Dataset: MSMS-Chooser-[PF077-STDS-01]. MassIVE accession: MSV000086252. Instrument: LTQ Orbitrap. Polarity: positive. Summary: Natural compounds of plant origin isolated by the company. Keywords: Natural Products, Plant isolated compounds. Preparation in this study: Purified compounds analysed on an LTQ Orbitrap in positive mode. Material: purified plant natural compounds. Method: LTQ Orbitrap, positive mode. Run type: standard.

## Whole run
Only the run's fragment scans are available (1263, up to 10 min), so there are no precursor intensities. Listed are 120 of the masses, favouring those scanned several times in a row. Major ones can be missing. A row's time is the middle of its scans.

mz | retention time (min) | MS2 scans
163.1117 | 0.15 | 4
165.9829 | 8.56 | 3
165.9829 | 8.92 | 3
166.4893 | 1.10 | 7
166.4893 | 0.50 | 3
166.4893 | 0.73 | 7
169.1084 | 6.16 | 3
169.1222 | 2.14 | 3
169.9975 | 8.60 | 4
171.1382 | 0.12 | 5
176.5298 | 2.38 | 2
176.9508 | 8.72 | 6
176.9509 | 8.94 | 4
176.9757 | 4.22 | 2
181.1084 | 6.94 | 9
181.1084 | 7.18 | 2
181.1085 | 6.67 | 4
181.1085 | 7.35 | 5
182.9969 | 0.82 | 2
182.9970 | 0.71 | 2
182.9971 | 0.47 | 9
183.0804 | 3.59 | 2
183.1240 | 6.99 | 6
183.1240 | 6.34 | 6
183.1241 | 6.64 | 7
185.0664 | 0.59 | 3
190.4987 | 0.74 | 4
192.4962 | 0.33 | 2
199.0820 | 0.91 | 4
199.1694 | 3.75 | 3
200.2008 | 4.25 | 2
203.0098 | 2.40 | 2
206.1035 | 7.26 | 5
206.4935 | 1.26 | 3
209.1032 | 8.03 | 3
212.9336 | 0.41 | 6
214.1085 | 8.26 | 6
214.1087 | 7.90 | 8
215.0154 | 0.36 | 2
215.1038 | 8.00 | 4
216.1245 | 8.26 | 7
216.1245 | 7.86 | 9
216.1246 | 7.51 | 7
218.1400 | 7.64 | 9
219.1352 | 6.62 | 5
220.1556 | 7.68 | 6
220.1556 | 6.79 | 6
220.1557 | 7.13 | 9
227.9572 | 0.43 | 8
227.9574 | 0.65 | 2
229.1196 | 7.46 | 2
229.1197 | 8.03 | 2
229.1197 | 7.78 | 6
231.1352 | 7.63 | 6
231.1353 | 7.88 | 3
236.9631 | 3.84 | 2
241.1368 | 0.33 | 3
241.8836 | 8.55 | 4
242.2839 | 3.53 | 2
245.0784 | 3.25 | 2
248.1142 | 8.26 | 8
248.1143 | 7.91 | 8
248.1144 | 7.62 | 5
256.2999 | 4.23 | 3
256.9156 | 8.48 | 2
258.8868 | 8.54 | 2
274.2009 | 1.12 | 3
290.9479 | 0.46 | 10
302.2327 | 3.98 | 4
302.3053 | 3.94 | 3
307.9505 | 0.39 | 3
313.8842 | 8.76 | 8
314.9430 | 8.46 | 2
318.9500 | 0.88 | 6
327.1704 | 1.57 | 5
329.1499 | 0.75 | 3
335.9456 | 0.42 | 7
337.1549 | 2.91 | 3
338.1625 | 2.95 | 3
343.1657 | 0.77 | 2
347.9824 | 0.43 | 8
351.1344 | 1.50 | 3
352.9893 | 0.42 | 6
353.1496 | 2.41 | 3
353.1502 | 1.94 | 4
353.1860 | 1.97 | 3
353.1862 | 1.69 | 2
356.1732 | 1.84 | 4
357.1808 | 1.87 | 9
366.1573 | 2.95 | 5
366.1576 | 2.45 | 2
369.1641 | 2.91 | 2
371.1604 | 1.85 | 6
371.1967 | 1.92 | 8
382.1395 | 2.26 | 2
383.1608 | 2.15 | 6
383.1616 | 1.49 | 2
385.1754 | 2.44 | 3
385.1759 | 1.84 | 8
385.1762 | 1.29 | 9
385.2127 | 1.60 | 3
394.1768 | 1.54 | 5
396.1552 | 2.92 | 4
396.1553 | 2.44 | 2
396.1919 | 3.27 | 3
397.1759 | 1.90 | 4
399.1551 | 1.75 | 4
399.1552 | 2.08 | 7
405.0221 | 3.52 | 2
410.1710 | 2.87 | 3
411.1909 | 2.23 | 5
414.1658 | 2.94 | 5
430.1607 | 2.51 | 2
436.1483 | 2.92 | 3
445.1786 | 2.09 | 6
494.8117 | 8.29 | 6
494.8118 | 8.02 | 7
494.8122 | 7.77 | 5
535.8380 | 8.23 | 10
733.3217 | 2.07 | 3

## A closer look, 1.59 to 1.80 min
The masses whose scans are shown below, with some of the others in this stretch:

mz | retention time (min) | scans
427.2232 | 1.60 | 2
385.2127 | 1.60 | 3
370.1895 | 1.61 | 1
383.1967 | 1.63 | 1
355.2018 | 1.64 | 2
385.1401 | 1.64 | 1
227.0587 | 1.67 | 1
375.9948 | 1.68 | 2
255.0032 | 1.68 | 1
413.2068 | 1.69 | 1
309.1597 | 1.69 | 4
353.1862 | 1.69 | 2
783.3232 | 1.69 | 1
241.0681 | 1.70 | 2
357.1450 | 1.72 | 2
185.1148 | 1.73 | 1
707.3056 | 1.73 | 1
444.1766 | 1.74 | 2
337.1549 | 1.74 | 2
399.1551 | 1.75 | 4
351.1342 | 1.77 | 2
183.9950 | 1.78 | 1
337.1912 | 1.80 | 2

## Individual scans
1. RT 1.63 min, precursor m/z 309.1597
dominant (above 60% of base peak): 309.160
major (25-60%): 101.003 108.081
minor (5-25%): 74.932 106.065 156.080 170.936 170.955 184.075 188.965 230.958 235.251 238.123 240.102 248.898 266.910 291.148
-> Likely formula C19H20N2O2 ([M+H]+, ion C19H21N2O2+). (p = 0.83).
Peak assignments: 106.065 = C7H8N+ | 108.081 = C7H10N+ | 156.080 = C11H10N+ loss of C8H11NO2 | 184.075 = C12H10NO+ loss of C7H11NO | 238.123 = C16H16NO+ loss of C3H5NO | 240.102 = C15H14NO2+ loss of C4H7N | 291.148 = C19H19N2O+ loss of H2O | 309.160 = precursor

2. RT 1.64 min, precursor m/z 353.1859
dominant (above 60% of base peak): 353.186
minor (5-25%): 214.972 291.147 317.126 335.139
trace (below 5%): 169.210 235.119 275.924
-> Ion formula probably C21H25N2O3+. A better scan would help confirm this.

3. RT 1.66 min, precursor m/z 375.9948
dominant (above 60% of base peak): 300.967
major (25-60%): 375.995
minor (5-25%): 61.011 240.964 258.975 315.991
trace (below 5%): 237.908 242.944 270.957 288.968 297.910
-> Reads as inorganic or metal-containing ion. (p = 0.80)

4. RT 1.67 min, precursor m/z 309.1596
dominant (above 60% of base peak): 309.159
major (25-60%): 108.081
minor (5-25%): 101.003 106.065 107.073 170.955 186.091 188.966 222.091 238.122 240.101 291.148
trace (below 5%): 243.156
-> Likely formula C19H20N2O2 ([M+H]+, ion C19H21N2O2+). (p = 0.83).
Peak assignments: 106.065 = C7H8N+ | 108.081 = C7H10N+ | 186.091 = C12H12NO+ loss of C7H9NO | 222.091 = C15H12NO+ loss of C4H9NO | 238.122 = C16H16NO+ loss of C3H5NO | 240.101 = C15H14NO2+ loss of C4H7N | 291.148 = C19H19N2O+ loss of H2O | 309.159 = precursor

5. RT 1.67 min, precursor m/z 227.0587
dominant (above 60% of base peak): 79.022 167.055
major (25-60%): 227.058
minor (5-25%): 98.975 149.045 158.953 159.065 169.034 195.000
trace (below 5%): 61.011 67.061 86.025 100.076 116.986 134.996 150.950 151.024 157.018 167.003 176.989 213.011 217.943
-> Tentative formulas, best first: C7H15O6S+, score 0.30. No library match.

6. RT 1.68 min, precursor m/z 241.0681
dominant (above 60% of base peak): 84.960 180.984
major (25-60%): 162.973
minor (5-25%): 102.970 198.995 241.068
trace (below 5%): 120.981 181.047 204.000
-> Reads as inorganic or metal-containing ion. (p = 0.80)

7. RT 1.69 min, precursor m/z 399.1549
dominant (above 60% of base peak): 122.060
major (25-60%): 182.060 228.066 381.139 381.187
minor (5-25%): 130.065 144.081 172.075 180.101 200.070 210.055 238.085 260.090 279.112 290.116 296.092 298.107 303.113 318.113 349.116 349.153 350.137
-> Likely formula C21H22N2O6 ([M+H]+, ion C21H23N2O6+). (p = 0.88).
Peak assignments: 122.060 = C7H8NO+ | 130.065 = C9H8N+ | 144.081 = C10H10N+ | 172.075 = C11H10NO+ | 180.101 = C10H14NO2+ | 182.060 = C12H8NO+ | 200.070 = C12H10NO2+ loss of C9H13NO4 | 210.055 = C13H8NO2+ loss of C8H15NO4 | 228.066 = C13H10NO3+ loss of C8H13NO3 | 238.085 = C15H12NO2+ loss of C6H11NO4 | 260.090 = C14H14NO4+ loss of C7H9NO2 | 279.112 = C17H15N2O2+ loss of C4H8O4 | 290.116 = C19H16NO2+ loss of C2H7NO4 | 296.092 = C17H14NO4+ loss of C4H9NO2 | 298.107 = C17H16NO4+ loss of C4H7NO2 | 303.113 = C19H15N2O2+ | 318.113 = C20H16NO3+ | 349.116 = C20H17N2O4+

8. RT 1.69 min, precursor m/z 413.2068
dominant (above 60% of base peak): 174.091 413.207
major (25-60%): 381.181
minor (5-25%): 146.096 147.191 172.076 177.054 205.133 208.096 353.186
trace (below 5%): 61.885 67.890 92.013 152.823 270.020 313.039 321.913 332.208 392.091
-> Ion formula C23H29N2O5+; adduct and structure open. (p = 0.91).
Peak assignments: 146.096 = C10H12N+ | 172.076 = C11H10NO+ | 174.091 = C11H12NO+ | 177.054 = C10H9O3+ | 205.133 = C12H17N2O+ | 208.096 = C11H14NO3+ | 353.186 = C21H25N2O3+ loss of C2H4O2 | 381.181 = C22H25N2O4+ loss of CH4O | 413.207 = precursor

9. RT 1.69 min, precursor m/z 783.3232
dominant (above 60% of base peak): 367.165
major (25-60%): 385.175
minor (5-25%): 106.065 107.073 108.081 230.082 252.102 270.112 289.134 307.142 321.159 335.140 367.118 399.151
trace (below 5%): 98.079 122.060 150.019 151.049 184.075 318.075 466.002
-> Low-mass fragments fit 108.081 C7H10N+, 106.065 C7H8N+. No formula scored well. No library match.

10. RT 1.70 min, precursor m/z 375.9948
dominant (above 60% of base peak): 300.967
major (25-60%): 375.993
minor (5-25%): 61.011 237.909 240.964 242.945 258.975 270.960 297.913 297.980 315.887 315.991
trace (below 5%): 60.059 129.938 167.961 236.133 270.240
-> Reads as inorganic or metal-containing ion. (p = 0.80)

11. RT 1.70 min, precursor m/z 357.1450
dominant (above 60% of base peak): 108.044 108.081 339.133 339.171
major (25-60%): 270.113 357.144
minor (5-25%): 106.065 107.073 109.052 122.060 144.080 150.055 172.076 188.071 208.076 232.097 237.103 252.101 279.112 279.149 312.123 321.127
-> Formula only (level 4): C19H20N2O5, [M+H]+.
Peak assignments: 106.065 = C7H8N+ | 108.044 = C6H6NO+ | 108.081 = C7H10N+ | 122.060 = C7H8NO+ | 144.080 = C10H10N+ | 150.055 = C8H8NO2+ | 172.076 = C11H10NO+ loss of C8H11NO4 | 188.071 = C11H10NO2+ loss of C8H11NO3 | 208.076 = C14H10NO+ loss of C5H11NO4 | 232.097 = C13H14NO3+ loss of C6H7NO2 | 237.103 = C15H13N2O+ loss of C4H8O4 | 252.101 = C16H14NO2+ loss of C3H7NO3 | 270.113 = C16H16NO3+ loss of C3H5NO2 | 279.112 = C17H15N2O2+ loss of C2H6O3 | 279.149 = C18H19N2O+ loss of CH2O4 | 312.123 = C18H18NO4+ loss of CH3NO | 339.133 = C19H19N2O4+ loss of H2O | 357.144 = precursor

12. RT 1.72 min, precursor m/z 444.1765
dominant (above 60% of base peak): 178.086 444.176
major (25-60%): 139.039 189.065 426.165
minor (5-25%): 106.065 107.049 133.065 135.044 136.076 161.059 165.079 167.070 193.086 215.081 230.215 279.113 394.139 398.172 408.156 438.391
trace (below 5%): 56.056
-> Neutral losses: H2O to 426.165, 2 H2O to 408.156, CH2O2 to 398.172. Tentative formulas, best first: C22H26N3O7+, score 0.75; C18H32NNaO8P+, score 0.23. The first would be C22H25N3O7 as [M+H]+. Under C22H26N3O7+: fragment formulas: 426.165 C22H24N3O6+, 408.156 C22H22N3O5+, 398.172 C21H24N3O5+, 394.139 C21H20N3O5+, 279.113 C17H15N2O2+, 215.081 C12H11N2O2+, 193.086 C11H13O3+, 189.065 C10H9N2O2+, 178.086 C10H12NO2+, 167.070 C9H11O3+, 161.059 C10H9O2+, 139.039 C7H7O3+, 136.076 C8H10NO+, 135.044 C8H7O2+, 133.065 C9H9O+, 107.049 C7H7O+, 106.065 C7H8N+. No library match.

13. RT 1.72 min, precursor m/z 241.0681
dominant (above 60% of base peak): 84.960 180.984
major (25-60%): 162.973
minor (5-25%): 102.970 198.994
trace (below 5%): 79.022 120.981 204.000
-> Reads as inorganic or metal-containing ion. (p = 0.80)

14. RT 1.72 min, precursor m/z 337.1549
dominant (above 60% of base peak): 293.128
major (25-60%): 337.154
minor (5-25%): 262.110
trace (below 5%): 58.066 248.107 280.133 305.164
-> Ion formula probably C20H21N2O3+. May be an in-source fragment. (p = 0.56).
Peak assignments: 58.066 = C3H8N+ | 248.107 = C17H14NO+ loss of C3H7NO2 | 293.128 = C18H17N2O2+ loss of C2H4O | 337.154 = precursor

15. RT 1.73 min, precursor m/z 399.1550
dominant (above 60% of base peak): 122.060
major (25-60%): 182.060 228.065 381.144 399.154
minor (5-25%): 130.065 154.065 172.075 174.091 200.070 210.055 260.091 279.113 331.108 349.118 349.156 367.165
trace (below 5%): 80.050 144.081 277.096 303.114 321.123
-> Likely formula C21H22N2O6 ([M+H]+, ion C21H23N2O6+). (p = 0.90).
Peak assignments: 80.050 = C5H6N+ | 122.060 = C7H8NO+ | 130.065 = C9H8N+ | 144.081 = C10H10N+ | 154.065 = C11H8N+ | 172.075 = C11H10NO+ | 174.091 = C11H12NO+ | 182.060 = C12H8NO+ | 200.070 = C12H10NO2+ loss of C9H13NO4 | 210.055 = C13H8NO2+ loss of C8H15NO4 | 228.065 = C13H10NO3+ loss of C8H13NO3 | 260.091 = C14H14NO4+ loss of C7H9NO2 | 277.096 = C17H13N2O2+ loss of C4H10O4 | 279.113 = C17H15N2O2+ loss of C4H8O4 | 303.114 = C19H15N2O2+ | 321.123 = C19H17N2O3+ loss of C2H6O3 | 331.108 = C20H15N2O3+ | 349.118 = C20H17N2O4+ | 381.144 = C21H21N2O5+ loss of H2O | 399.154 = precursor

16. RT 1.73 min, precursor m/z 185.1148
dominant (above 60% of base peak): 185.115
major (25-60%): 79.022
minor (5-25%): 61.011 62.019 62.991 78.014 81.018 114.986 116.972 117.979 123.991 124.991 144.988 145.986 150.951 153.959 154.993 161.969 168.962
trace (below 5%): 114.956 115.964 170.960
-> No formula scored well. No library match.

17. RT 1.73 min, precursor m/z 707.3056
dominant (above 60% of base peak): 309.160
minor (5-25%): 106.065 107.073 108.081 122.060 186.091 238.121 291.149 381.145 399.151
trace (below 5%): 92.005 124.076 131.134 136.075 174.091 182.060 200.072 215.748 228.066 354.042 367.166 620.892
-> Low-mass fragments fit 108.081 C7H10N+, 106.065 C7H8N+. No formula scored well. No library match.

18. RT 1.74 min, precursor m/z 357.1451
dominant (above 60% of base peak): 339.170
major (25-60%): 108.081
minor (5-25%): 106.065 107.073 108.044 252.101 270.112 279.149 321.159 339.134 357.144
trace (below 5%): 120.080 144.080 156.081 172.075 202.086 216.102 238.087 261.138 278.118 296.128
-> Neutral losses: H2O to 339.134. Low-mass fragments fit 108.081 C7H10N+, 106.065 C7H8N+. No formula scored well. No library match.

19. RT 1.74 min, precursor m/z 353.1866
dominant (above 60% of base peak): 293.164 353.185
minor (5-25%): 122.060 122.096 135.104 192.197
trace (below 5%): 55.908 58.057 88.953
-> Ion formula C21H25N2O3+; adduct and structure open. (p = 0.91).
Peak assignments: 122.060 = C7H8NO+ | 122.096 = C8H12N+ | 293.164 = C19H21N2O+ loss of C2H4O2 | 353.185 = precursor

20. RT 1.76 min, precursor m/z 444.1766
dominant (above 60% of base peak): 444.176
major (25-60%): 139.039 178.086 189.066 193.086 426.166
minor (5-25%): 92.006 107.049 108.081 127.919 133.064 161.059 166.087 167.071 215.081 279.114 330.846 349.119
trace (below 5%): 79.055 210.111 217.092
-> Neutral losses: H2O to 426.166. Tentative formulas, best first: C22H26N3O7+, score 0.64; C25H27NNaO5+, score 0.12. The first would be C22H25N3O7 as [M+H]+. Under C22H26N3O7+: assigned ions: 426.166 C22H24N3O6+, 349.119 C20H17N2O4+, 279.114 C17H15N2O2+, 215.081 C12H11N2O2+, 210.111 C11H16NO3+, 193.086 C11H13O3+, 189.066 C10H9N2O2+, 178.086 C10H12NO2+, 167.071 C9H11O3+, 166.087 C9H12NO2+, 161.059 C10H9O2+, 139.039 C7H7O3+, 133.064 C9H9O+, 108.081 C7H10N+, 107.049 C7H7O+, 79.055 C6H7+. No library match.

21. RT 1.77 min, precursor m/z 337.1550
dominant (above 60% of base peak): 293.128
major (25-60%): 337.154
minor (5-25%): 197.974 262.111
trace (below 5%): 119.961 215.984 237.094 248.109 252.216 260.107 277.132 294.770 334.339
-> Ion formula probably C20H21N2O3+. (p = 0.56).
Peak assignments: 293.128 = C18H17N2O2+ loss of C2H4O | 337.154 = precursor
Structure candidates for C20H20N2O3 [M+H]+, most likely first: 8-(2-methylphenoxy)-2-morpholin-4-yl-1H-quinolin-4-one, Cc1ccccc1Oc1cccc2c(=O)cc(N3CCOCC3)[nH]c12: 28% | not listed: 72%

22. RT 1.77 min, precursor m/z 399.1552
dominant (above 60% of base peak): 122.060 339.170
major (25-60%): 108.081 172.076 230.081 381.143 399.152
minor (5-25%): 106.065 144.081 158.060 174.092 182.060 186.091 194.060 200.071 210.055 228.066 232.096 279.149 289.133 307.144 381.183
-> Likely formula C21H22N2O6 ([M+H]+, ion C21H23N2O6+). (p = 0.88).
Peak assignments: 106.065 = C7H8N+ | 108.081 = C7H10N+ | 122.060 = C7H8NO+ | 144.081 = C10H10N+ | 158.060 = C10H8NO+ | 172.076 = C11H10NO+ | 174.092 = C11H12NO+ | 182.060 = C12H8NO+ | 186.091 = C12H12NO+ | 194.060 = C13H8NO+ | 200.071 = C12H10NO2+ loss of C9H13NO4 | 210.055 = C13H8NO2+ loss of C8H15NO4 | 228.066 = C13H10NO3+ loss of C8H13NO3 | 230.081 = C13H12NO3+ loss of C8H11NO3 | 232.096 = C13H14NO3+ loss of C8H9NO3 | 279.149 = C18H19N2O+ loss of C3H4O5 | 289.133 = C19H17N2O+ loss of C2H6O5 | 307.144 = C19H19N2O2+ loss of C2H4O4 | 381.143 = C21H21N2O5+ loss of H2O | 399.152 = precursor

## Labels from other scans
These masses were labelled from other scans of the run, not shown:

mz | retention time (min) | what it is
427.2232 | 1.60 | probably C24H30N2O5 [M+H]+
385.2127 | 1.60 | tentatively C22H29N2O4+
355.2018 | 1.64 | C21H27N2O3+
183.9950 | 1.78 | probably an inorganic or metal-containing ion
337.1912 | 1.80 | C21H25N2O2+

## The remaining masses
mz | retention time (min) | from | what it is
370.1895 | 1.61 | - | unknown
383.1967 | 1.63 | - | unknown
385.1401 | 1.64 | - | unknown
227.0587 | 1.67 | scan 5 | unknown
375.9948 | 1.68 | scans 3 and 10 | probably an inorganic or metal-containing ion
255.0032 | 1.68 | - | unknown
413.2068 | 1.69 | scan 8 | C23H29N2O5+
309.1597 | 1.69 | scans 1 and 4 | probably C19H20N2O2 [M+H]+
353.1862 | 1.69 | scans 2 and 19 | tentatively C21H25N2O3+
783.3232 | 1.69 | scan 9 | unknown
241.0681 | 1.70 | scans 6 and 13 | probably an inorganic or metal-containing ion
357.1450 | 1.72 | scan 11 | probably C19H20N2O5 [M+H]+
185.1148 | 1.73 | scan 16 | unknown
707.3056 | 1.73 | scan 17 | unknown
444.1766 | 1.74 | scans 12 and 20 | unknown
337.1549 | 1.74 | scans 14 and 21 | tentatively C20H21N2O3+
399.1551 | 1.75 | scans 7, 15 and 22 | probably C21H22N2O6 [M+H]+
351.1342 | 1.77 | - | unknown